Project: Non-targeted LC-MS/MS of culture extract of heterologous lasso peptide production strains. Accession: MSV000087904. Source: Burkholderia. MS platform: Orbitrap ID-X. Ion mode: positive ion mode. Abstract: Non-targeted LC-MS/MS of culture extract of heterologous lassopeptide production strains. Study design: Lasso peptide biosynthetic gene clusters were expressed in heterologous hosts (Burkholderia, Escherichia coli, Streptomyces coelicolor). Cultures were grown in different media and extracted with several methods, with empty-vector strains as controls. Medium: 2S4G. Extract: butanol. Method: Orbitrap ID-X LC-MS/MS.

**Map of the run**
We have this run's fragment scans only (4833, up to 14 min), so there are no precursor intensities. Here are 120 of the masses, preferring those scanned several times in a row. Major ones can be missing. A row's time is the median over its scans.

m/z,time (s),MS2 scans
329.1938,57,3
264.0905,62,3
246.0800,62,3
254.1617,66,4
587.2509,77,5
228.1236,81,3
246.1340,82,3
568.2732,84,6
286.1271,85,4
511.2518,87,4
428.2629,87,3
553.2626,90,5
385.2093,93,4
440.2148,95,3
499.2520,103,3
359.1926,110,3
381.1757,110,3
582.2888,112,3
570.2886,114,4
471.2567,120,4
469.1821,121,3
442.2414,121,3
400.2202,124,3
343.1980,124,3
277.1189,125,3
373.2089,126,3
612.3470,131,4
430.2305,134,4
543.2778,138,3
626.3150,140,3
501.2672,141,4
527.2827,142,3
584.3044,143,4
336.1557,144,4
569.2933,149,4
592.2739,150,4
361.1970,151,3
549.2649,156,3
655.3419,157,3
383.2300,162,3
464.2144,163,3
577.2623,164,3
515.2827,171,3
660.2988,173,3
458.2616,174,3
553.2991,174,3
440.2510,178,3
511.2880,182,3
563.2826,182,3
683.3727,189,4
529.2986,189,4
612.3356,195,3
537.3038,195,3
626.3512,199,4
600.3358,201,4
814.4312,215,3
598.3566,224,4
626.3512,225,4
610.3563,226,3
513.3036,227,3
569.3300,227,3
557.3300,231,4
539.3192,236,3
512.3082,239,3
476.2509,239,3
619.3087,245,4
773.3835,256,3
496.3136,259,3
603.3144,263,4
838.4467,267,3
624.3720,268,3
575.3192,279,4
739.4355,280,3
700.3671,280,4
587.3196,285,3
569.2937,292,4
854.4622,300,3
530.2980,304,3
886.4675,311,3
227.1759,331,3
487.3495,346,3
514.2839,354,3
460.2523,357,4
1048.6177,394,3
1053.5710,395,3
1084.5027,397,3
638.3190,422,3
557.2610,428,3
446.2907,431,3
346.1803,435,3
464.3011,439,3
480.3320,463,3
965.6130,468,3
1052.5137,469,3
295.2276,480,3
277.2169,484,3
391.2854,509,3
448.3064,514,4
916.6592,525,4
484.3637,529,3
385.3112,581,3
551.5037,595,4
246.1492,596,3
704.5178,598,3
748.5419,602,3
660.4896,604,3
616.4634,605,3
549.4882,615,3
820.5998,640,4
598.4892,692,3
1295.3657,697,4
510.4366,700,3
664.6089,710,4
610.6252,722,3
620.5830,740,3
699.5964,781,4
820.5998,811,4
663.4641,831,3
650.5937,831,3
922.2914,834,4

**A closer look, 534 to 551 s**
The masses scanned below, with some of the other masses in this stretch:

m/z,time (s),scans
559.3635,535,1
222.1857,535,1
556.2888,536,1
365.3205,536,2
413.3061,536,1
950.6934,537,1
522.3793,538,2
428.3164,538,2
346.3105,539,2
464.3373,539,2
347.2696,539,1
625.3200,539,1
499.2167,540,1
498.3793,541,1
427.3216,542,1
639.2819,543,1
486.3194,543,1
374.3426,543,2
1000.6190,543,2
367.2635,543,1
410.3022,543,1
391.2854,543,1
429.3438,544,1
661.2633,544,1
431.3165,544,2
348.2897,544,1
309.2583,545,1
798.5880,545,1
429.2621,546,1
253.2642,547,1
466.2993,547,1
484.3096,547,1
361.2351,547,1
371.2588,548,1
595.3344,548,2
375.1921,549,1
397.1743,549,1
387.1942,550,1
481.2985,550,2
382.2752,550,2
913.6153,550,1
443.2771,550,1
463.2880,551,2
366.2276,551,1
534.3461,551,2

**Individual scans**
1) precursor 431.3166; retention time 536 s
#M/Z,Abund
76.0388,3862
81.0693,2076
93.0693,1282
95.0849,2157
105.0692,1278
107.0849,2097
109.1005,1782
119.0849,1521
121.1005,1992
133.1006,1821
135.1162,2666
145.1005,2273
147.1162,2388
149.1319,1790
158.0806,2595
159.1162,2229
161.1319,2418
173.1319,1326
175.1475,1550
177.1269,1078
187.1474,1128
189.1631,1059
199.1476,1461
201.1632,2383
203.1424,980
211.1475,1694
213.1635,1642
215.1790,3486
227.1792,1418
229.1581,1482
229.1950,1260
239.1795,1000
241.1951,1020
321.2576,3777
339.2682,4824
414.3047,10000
Ion formula probably C27H43O4+. Class: Steroids and steroid derivatives.
Peak formulas, by exact mass: m/z 339.2682 C24H35O+ (loss of C3H8O3); m/z 321.2576 C24H33+; m/z 241.1951 C18H25+ (loss of C9H18O4); m/z 239.1795 C18H23+ (loss of C9H20O4); m/z 229.1950 C17H25+; m/z 229.1581 C16H21O+; m/z 227.1792 C17H23+; m/z 215.1790 C16H23+; m/z 213.1635 C16H21+; m/z 211.1475 C16H19+; m/z 203.1424 C14H19O+; m/z 201.1632 C15H21+; m/z 199.1476 C15H19+; m/z 189.1631 C14H21+; m/z 187.1474 C14H19+; m/z 177.1269 C12H17O+; m/z 175.1475 C13H19+; m/z 173.1319 C13H17+; m/z 161.1319 C12H17+; m/z 159.1162 C12H15+; m/z 149.1319 C11H17+; m/z 147.1162 C11H15+; m/z 145.1005 C11H13+; m/z 135.1162 C10H15+; m/z 133.1006 C10H13+; m/z 121.1005 C9H13+; m/z 119.0849 C9H11+; m/z 109.1005 C8H13+; m/z 107.0849 C8H11+; m/z 105.0692 C8H9+; m/z 95.0849 C7H11+; m/z 93.0693 C7H9+; m/z 81.0693 C6H9+
Candidates, with the chance of each: 4% CC(CCC(=O)OCC(O)CO)C1CCC2C3CCC4CC(O)CCC4(C)C3CC(O)C12C as [M+H-2H2O]+ (in silico); 4% CC(CC(=O)OCC=CCO)C1CCC2C3CCC4CC(O)CCC4(C)C3CC(O)C12C as [M+H-H2O]+; 4% COC(=O)CCC(C)C1CCC2C3CCC4CC(OC(C)=O)CCC4(C)C3CC(O)C12C as [M+H-H2O]+; 88% none of these

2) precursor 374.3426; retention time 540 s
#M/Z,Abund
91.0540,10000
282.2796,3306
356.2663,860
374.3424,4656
Ion C25H44NO+, likely [M]+ of C25H44NO; structure open. Class: Benzene and substituted derivatives.
Peak formulas, by exact mass: m/z 374.3424 C25H44NO+ (precursor); m/z 282.2796 C18H36NO+ (loss of C7H8); m/z 91.0540 C7H7+
Candidates for C25H44NO [M]+, with the chance of each: 26% benzyl-hexadecanoyl-dimethylazanium, CCCCCCCCCCCCCCCC(=O)[N+](C)(C)Cc1ccccc1; 6% CCCCCCCCCCC(=O)CCCCC[N+](C)(C)Cc1ccccc1 (in silico); 68% none of these

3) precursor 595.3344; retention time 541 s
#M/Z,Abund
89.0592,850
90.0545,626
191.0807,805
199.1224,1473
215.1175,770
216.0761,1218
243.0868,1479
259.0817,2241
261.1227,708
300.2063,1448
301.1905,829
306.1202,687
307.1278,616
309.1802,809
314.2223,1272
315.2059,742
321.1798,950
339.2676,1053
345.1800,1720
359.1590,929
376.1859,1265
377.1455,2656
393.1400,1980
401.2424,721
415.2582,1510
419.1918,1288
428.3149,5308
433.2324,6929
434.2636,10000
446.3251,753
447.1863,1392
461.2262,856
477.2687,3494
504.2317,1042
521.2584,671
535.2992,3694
Small ions: 90.0545 C3H8NO2+, 89.0592 C4H9O2+. No formula scored well. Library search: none.

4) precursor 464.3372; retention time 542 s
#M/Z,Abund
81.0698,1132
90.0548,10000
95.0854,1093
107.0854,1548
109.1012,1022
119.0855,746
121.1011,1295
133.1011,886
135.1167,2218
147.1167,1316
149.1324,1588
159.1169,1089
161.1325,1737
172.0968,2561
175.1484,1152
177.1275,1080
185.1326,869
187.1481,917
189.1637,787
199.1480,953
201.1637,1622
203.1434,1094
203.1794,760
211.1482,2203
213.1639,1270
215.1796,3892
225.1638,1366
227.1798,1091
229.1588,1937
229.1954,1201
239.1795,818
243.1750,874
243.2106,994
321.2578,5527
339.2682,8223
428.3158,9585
[M+H]+ of Ala-DCA (C27H45NO5); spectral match. CC(NC(=O)CCC(C)C1CCC2C3CCC4CC(O)CCC4(C)C3CC(O)C12C)C(=O)O Could also be Alanine conjugated chenodeoxycholic acid (CC(NC(=O)CCC(C)C1CCC2C3C(O)CC4CC(O)CCC4(C)C3CCC12C)C(=O)O).
Peak formulas, by exact mass: m/z 428.3158 C27H42NO3+ (loss of 2 H2O); m/z 339.2682 C24H35O+; m/z 321.2578 C24H33+; m/z 243.2106 C18H27+; m/z 243.1750 C17H23O+; m/z 239.1795 C18H23+; m/z 229.1954 C17H25+; m/z 229.1588 C16H21O+; m/z 227.1798 C17H23+; m/z 225.1638 C17H21+; m/z 215.1796 C16H23+; m/z 213.1639 C16H21+; m/z 211.1482 C16H19+; m/z 203.1794 C15H23+; m/z 203.1434 C14H19O+; m/z 201.1637 C15H21+; m/z 199.1480 C15H19+; m/z 189.1637 C14H21+; m/z 187.1481 C14H19+; m/z 185.1326 C14H17+; m/z 177.1275 C12H17O+; m/z 175.1484 C13H19+; m/z 172.0968 C8H14NO3+; m/z 161.1325 C12H17+; m/z 159.1169 C12H15+; m/z 149.1324 C11H17+; m/z 147.1167 C11H15+; m/z 135.1167 C10H15+; m/z 133.1011 C10H13+; m/z 121.1011 C9H13+; m/z 119.0855 C9H11+; m/z 109.1012 C8H13+; m/z 107.0854 C8H11+; m/z 95.0854 C7H11+; m/z 90.0548 C3H8NO2+; m/z 81.0698 C6H9+

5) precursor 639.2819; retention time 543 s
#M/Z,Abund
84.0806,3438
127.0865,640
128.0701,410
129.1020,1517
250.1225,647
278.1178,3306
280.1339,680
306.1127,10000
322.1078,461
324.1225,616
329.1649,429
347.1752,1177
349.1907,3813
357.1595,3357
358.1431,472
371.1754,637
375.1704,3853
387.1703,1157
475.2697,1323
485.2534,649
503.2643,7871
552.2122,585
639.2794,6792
Small ions: 129.1020 C6H13N2O+, 127.0865 C6H11N2O+, 84.0806 C5H10N+. Often a marker: 84.0806 (lysine or pipecolate immonium); isomers are possible. No formula scored well. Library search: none.

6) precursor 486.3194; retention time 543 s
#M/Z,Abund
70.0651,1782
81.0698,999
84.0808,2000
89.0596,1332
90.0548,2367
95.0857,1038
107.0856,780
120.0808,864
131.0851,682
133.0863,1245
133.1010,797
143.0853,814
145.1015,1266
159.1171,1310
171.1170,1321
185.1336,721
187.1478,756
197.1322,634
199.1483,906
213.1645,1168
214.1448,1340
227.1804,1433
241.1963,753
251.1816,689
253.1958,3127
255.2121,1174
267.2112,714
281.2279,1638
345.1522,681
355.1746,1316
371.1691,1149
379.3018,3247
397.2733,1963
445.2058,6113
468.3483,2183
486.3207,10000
Comes out with scan 4, and together they fit one molecule, C27H45NO5, as [M+H]+ there and [M+Na]+ here. That would make the ion C27H45NNaO5+.
Peak formulas, by exact mass: m/z 486.3207 C27H45NNaO5+ (precursor); m/z 397.2733 C26H37O3+; m/z 267.2112 C20H27+; m/z 253.1958 C19H25+; m/z 227.1804 C17H23+; m/z 214.1448 C11H20NO3+; m/z 213.1645 C16H21+; m/z 199.1483 C15H19+; m/z 197.1322 C15H17+; m/z 187.1478 C14H19+; m/z 171.1170 C13H15+; m/z 159.1171 C12H15+; m/z 145.1015 C11H13+; m/z 143.0853 C11H11+; m/z 133.1010 C10H13+; m/z 131.0851 C10H11+; m/z 120.0808 C8H10N+; m/z 107.0856 C8H11+; m/z 95.0857 C7H11+; m/z 90.0548 C3H8NO2+; m/z 84.0808 C5H10N+; m/z 81.0698 C6H9+; m/z 70.0651 C4H8N+

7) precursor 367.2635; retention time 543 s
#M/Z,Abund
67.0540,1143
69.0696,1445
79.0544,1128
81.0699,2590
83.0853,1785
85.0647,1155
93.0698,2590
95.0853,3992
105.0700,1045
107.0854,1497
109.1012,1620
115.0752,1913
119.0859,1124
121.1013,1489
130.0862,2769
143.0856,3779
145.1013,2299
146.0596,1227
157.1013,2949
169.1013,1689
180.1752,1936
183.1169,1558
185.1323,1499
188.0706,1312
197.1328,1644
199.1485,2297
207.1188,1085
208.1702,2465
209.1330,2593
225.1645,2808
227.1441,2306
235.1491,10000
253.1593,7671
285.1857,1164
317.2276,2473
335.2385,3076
Ion C25H35O2+, likely [M+H-2H2O]+ of C25H38O4; structure open. Class: Steroids and steroid derivatives.
Peak formulas, by exact mass: m/z 335.2385 C24H31O+ (loss of CH4O); m/z 317.2276 C24H29+; m/z 285.1857 C19H25O2+ (loss of C6H10); m/z 253.1593 C18H21O+ (loss of C7H14O); m/z 235.1491 C18H19+ (loss of C7H16O2); m/z 227.1441 C16H19O+ (loss of C9H16O); m/z 225.1645 C17H21+ (loss of C8H14O2); m/z 209.1330 C16H17+ (loss of C9H18O2); m/z 199.1485 C15H19+ (loss of C10H16O2); m/z 197.1328 C15H17+ (loss of C10H18O2); m/z 185.1323 C14H17+ (loss of C11H18O2); m/z 183.1169 C14H15+ (loss of C11H20O2); m/z 169.1013 C13H13+ (loss of C12H22O2); m/z 157.1013 C12H13+; m/z 145.1013 C11H13+; m/z 143.0856 C11H11+; m/z 121.1013 C9H13+; m/z 119.0859 C9H11+; m/z 115.0752 C6H11O2+; m/z 109.1012 C8H13+; m/z 107.0854 C8H11+; m/z 105.0700 C8H9+; m/z 95.0853 C7H11+; m/z 93.0698 C7H9+; m/z 85.0647 C5H9O+; m/z 83.0853 C6H11+; m/z 81.0699 C6H9+; m/z 79.0544 C6H7+; m/z 69.0696 C5H9+; m/z 67.0540 C5H7+

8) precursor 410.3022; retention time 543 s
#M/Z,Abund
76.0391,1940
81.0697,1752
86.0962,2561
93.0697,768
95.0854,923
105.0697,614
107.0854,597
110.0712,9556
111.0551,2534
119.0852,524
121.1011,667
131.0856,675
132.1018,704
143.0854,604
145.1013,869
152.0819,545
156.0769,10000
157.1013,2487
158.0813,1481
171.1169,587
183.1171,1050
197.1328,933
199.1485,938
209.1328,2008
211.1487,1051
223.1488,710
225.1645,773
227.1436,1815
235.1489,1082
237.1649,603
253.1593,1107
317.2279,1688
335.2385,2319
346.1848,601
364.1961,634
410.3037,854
Ion formula probably C22H40N3O4+. Class: Carboxylic acids and derivatives.
Peak formulas, by exact mass: m/z 410.3037 C22H40N3O4+ (precursor); m/z 225.1645 C17H21+; m/z 223.1488 C17H19+; m/z 211.1487 C16H19+; m/z 209.1328 C16H17+; m/z 199.1485 C15H19+; m/z 197.1328 C15H17+; m/z 183.1171 C14H15+; m/z 171.1169 C13H15+; m/z 157.1013 C12H13+; m/z 156.0769 C6H10N3O2+; m/z 152.0819 C7H10N3O+; m/z 145.1013 C11H13+; m/z 143.0854 C11H11+; m/z 132.1018 C6H14NO2+; m/z 131.0856 C10H11+; m/z 121.1011 C9H13+; m/z 119.0852 C9H11+; m/z 111.0551 C5H7N2O+; m/z 110.0712 C5H8N3+; m/z 107.0854 C8H11+; m/z 105.0697 C8H9+; m/z 95.0854 C7H11+; m/z 93.0697 C7H9+; m/z 86.0962 C5H12N+; m/z 81.0697 C6H9+; m/z 76.0391 C2H6NO2+
Candidates for C22H39N3O4 [M+H]+, with the chance of each: 13% 3-hydroxyhexadecanoyl histidine, CCCCCCCCCCCCCC(O)CC(=O)NC(Cc1cnc[nH]1)C(=O)O (in silico); 87% none of these

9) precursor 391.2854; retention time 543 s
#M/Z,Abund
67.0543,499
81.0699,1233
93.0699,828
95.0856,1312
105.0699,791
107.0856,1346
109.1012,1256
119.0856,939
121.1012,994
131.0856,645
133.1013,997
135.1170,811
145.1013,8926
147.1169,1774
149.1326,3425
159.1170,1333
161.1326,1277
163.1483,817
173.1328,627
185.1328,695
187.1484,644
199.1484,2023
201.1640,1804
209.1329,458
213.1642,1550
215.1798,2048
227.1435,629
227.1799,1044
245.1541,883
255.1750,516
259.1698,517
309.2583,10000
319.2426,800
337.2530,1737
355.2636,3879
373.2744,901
[M+H]+ of 12-Ketolithocholic acid (C24H38O4); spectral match. CC(CCC(=O)O)C1CCC2C3CCC4CC(O)CCC4(C)C3CC(=O)C12C. Compound class: Lipids and lipid-like molecules > Steroids and steroid derivatives.
Peak formulas, by exact mass: m/z 373.2744 C24H37O3+ (loss of H2O); m/z 355.2636 C24H35O2+ (loss of 2 H2O); m/z 337.2530 C24H33O+ (loss of 3 H2O); m/z 319.2426 C24H31+; m/z 309.2583 C23H33+; m/z 259.1698 C17H23O2+ (loss of C7H16O2); m/z 245.1541 C16H21O2+ (loss of C8H18O2); m/z 227.1799 C17H23+ (loss of C7H16O4); m/z 215.1798 C16H23+ (loss of C8H16O4); m/z 213.1642 C16H21+ (loss of C8H18O4); m/z 209.1329 C16H17+; m/z 201.1640 C15H21+ (loss of C9H18O4); m/z 199.1484 C15H19+ (loss of C9H20O4); m/z 187.1484 C14H19+; m/z 185.1328 C14H17+; m/z 173.1328 C13H17+; m/z 163.1483 C12H19+; m/z 161.1326 C12H17+; m/z 159.1170 C12H15+; m/z 149.1326 C11H17+; m/z 147.1169 C11H15+; m/z 145.1013 C11H13+; m/z 135.1170 C10H15+; m/z 133.1013 C10H13+; m/z 131.0856 C10H11+; m/z 121.1012 C9H13+; m/z 119.0856 C9H11+; m/z 109.1012 C8H13+; m/z 107.0856 C8H11+; m/z 105.0699 C8H9+; m/z 95.0856 C7H11+; m/z 93.0699 C7H9+; m/z 81.0699 C6H9+; m/z 67.0543 C5H7+

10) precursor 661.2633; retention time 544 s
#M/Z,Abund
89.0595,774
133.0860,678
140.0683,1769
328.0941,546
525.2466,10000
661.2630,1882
Small ions: 133.0860 C6H13O3+, 89.0595 C4H9O2+. No formula scored well. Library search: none.

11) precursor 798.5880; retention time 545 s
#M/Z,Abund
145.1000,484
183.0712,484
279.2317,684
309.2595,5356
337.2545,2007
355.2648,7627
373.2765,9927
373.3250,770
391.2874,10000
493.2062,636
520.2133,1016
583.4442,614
Elutes with scan 9, and the two masses fit one molecule, C24H38O4, as [M+H]+ there and [2M+NH4]+ here. [2M+NH4]+ of C24H38O4; best candidate, uncertain: 12-Ketolithocholic acid, CC(CCC(=O)O)C1CCC2C3CCC4CC(O)CCC4(C)C3CC(=O)C12C. Another ion of the same compound would help confirm this.
Peak formulas, by exact mass: m/z 391.2874 C27H37NO+•; m/z 373.2765 C27H35N+•; m/z 355.2648 C24H35O2+; m/z 279.2317 C18H31O2+

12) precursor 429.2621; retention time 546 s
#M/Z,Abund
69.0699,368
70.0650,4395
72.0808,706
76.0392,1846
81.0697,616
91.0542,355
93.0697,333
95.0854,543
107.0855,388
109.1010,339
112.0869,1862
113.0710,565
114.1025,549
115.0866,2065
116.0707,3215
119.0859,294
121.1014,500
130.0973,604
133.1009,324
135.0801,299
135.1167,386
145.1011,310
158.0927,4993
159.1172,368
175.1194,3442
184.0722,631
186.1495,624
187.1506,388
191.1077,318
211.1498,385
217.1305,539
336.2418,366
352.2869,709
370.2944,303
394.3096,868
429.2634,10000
Small ions: 159.1172 C12H15+, 158.0927 C6H12N3O2+, 145.1011 C11H13+, 135.1167 C10H15+, 133.1009 C10H13+, 130.0973 C5H12N3O+, 121.1014 C9H13+, 119.0859 C9H11+, 116.0707 C5H10NO2+, 115.0866 C5H11N2O+, 114.1025 C5H12N3+, 113.0710 C5H9N2O+, 112.0869 C5H10N3+, 109.1010 C8H13+, 107.0855 C8H11+, 95.0854 C7H11+, 93.0697 C7H9+, 91.0542 C7H7+, 81.0697 C6H9+, 76.0392 C2H6NO2+, 72.0808 C4H10N+, 70.0650 C4H8N+, 69.0699 C5H9+. Often a marker: 70.0650 (proline immonium); isomers are possible. No formula scored well. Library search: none.

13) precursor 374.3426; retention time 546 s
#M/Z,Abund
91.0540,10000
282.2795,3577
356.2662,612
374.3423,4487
Ion C25H44NO+, likely [M]+ of C25H44NO; structure open. Class: Benzene and substituted derivatives.
Peak formulas, by exact mass: m/z 374.3423 C25H44NO+ (precursor); m/z 282.2795 C18H36NO+ (loss of C7H8); m/z 91.0540 C7H7+
Candidates for C25H44NO [M]+, with the chance of each: 26% benzyl-hexadecanoyl-dimethylazanium, CCCCCCCCCCCCCCCC(=O)[N+](C)(C)Cc1ccccc1; 6% CCCCCCCCCCC(=O)CCCCC[N+](C)(C)Cc1ccccc1 (in silico); 68% none of these

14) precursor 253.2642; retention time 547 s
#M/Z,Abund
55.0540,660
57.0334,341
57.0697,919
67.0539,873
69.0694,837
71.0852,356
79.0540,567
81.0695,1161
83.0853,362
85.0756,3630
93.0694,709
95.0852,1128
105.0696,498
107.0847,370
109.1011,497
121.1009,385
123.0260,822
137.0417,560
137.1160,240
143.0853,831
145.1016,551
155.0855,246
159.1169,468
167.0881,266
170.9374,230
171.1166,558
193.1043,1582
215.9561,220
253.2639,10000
Ion formula probably C16H33N2+.
Peak formulas, by exact mass: m/z 253.2639 C16H33N2+ (precursor); m/z 121.1009 C9H13+; m/z 109.1011 C8H13+ (loss of C8H20N2); m/z 107.0847 C8H11+; m/z 105.0696 C8H9+; m/z 95.0852 C7H11+ (loss of C9H22N2); m/z 93.0694 C7H9+; m/z 85.0756 C4H9N2+ (loss of C12H24); m/z 83.0853 C6H11+ (loss of C10H22N2); m/z 81.0695 C6H9+ (loss of C10H24N2); m/z 79.0540 C6H7+; m/z 71.0852 C5H11+ (loss of C11H22N2); m/z 69.0694 C5H9+ (loss of C11H24N2); m/z 67.0539 C5H7+ (loss of C11H26N2); m/z 57.0697 C4H9+ (loss of C12H24N2); m/z 55.0540 C4H7+ (loss of C12H26N2)

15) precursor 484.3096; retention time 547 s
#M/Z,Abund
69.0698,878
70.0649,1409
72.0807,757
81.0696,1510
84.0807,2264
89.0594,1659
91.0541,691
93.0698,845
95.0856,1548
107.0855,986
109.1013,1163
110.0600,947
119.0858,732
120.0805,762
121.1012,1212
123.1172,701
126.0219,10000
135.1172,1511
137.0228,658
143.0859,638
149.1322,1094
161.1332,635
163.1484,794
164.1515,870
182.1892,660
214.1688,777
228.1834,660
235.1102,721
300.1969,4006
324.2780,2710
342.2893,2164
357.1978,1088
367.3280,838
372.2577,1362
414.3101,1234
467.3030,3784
Likely Taurolithocholic acid, CC(CCC(=O)NCCS(=O)(=O)O)C1CCC2C3CCC4CC(O)CCC4(C)C3CCC12C or a close isomer (C26H45NO5S, [M+H]+).
Peak formulas, by exact mass: m/z 372.2577 C20H38NO3S+ (loss of C6H8O2); m/z 357.1978 C18H31NO4S+•; m/z 163.1484 C12H19+; m/z 161.1332 C12H17+; m/z 149.1322 C11H17+; m/z 143.0859 C11H11+; m/z 137.0228 C7H5O3+; m/z 135.1172 C10H15+; m/z 126.0219 C2H8NO3S+; m/z 123.1172 C9H15+; m/z 121.1012 C9H13+; m/z 120.0805 C8H10N+; m/z 119.0858 C9H11+; m/z 110.0600 C6H8NO+; m/z 109.1013 C8H13+; m/z 107.0855 C8H11+; m/z 95.0856 C7H11+; m/z 93.0698 C7H9+; m/z 91.0541 C7H7+; m/z 84.0807 C5H10N+; m/z 81.0696 C6H9+; m/z 72.0807 C4H10N+; m/z 70.0649 C4H8N+; m/z 69.0698 C5H9+

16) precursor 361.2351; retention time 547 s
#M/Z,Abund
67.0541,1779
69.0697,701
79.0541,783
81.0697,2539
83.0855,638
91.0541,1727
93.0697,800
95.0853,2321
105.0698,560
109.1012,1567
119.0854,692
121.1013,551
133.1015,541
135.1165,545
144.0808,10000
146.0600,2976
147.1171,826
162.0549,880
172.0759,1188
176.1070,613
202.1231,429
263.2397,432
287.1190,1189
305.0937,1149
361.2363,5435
Ion C20H34NaO4+, likely [M+Na]+ of C20H34O4; structure open. Much of the strong signal is not assigned to this ion.

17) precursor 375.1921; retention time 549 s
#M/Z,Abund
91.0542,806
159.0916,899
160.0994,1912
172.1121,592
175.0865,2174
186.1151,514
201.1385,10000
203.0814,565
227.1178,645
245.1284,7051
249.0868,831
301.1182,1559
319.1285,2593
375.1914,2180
Ion formula probably C20H27N2O5+.
Peak formulas, by exact mass: m/z 375.1914 C20H27N2O5+ (precursor); m/z 319.1285 C16H19N2O5+ (loss of C4H8); m/z 301.1182 C16H17N2O4+ (loss of C4H10O); m/z 249.0868 C12H13N2O4+ (loss of C8H14O); m/z 245.1284 C14H17N2O2+ (loss of C6H10O3); m/z 227.1178 C14H15N2O+ (loss of C6H12O4); m/z 203.0814 C11H11N2O2+ (loss of C9H16O3); m/z 201.1385 C13H17N2+ (loss of C7H10O5); m/z 175.0865 C10H11N2O+; m/z 172.1121 C12H14N+; m/z 160.0994 C10H12N2+•; m/z 159.0916 C10H11N2+; m/z 91.0542 C7H7+

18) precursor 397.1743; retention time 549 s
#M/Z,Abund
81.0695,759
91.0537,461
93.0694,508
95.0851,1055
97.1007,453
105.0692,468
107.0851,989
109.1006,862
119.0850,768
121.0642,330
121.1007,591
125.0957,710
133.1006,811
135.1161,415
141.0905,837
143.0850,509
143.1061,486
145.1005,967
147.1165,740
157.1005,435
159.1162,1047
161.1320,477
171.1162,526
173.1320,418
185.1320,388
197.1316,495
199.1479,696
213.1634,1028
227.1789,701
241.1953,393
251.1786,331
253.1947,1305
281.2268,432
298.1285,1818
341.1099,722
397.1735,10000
Small ions: 173.1320 C13H17+, 171.1162 C13H15+, 161.1320 C12H17+, 159.1162 C12H15+, 147.1165 C11H15+, 143.0850 C11H11+, 133.1006 C10H13+, 121.1007 C9H13+, 119.0850 C9H11+, 109.1006 C8H13+, 107.0851 C8H11+, 97.1007 C7H13+, 95.0851 C7H11+, 93.0694 C7H9+, 91.0537 C7H7+, 81.0695 C6H9+. Often a marker: 91.0537 (benzyl or tropylium); isomers are possible. Candidate ion formulas, none certain: C20H26N2NaO5+ 0.13. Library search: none.

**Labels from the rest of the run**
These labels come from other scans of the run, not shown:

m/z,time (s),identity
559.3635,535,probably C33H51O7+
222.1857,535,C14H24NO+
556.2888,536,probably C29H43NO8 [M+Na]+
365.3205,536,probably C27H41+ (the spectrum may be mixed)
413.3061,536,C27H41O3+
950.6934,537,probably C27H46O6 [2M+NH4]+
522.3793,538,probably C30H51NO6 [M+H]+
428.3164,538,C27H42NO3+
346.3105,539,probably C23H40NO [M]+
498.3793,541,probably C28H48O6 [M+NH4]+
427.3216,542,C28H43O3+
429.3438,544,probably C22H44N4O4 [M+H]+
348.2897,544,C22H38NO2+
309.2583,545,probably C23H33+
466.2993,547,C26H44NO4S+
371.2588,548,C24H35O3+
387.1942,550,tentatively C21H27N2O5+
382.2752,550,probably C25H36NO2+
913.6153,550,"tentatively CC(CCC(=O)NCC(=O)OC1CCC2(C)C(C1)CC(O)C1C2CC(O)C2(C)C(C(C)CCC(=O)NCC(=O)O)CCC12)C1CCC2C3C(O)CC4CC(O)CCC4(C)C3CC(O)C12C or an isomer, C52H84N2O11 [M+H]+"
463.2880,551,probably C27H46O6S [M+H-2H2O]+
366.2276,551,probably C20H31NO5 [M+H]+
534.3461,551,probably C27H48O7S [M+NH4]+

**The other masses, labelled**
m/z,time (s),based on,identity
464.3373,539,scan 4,"putatively Ala-DCA or an isomer, C27H45NO5 [M+H]+"
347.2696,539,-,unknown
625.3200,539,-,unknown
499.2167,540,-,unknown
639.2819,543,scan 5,unknown
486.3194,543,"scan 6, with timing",probably [M+Na]+ of the molecule that gives 464.3373 (putatively Ala-DCA or an isomer)
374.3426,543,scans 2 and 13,probably C25H44NO [M]+
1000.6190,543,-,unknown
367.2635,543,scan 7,probably C25H38O4 [M+H-2H2O]+
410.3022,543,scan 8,tentatively C22H40N3O4+
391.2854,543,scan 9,"putatively 12-Ketolithocholic acid, C24H38O4 [M+H]+"
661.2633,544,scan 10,unknown
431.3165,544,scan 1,tentatively C27H43O4+
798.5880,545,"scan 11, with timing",probably [2M+NH4]+ of the molecule that gives 391.2854 (putatively 12-Ketolithocholic acid)
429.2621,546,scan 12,unknown
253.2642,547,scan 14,tentatively C16H33N2+
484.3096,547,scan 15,"likely Taurolithocholic acid or an isomer, C26H45NO5S [M+H]+"
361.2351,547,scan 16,probably C20H34O4 [M+Na]+ (the spectrum may be mixed)
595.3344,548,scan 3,unknown
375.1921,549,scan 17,tentatively C20H27N2O5+
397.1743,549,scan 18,unknown
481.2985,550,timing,probably [M+H-2H2O]+ of the molecule that gives 534.3461 (C27H48O7S)
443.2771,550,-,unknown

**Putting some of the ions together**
- At 539 s, 2 masses probably come from one molecule, putatively Ala-DCA or an isomer (C27H45NO5): 464.3373 [M+H]+ and 486.3194 [M+Na]+.
- At 543 s, 2 masses probably come from one molecule, putatively 12-Ketolithocholic acid (C24H38O4): 391.2854 [M+H]+ and 798.5880 [2M+NH4]+.
- At 551 s, 2 masses probably come from one molecule, C27H48O7S: 534.3461 [M+NH4]+ and 481.2985 [M+H-2H2O]+.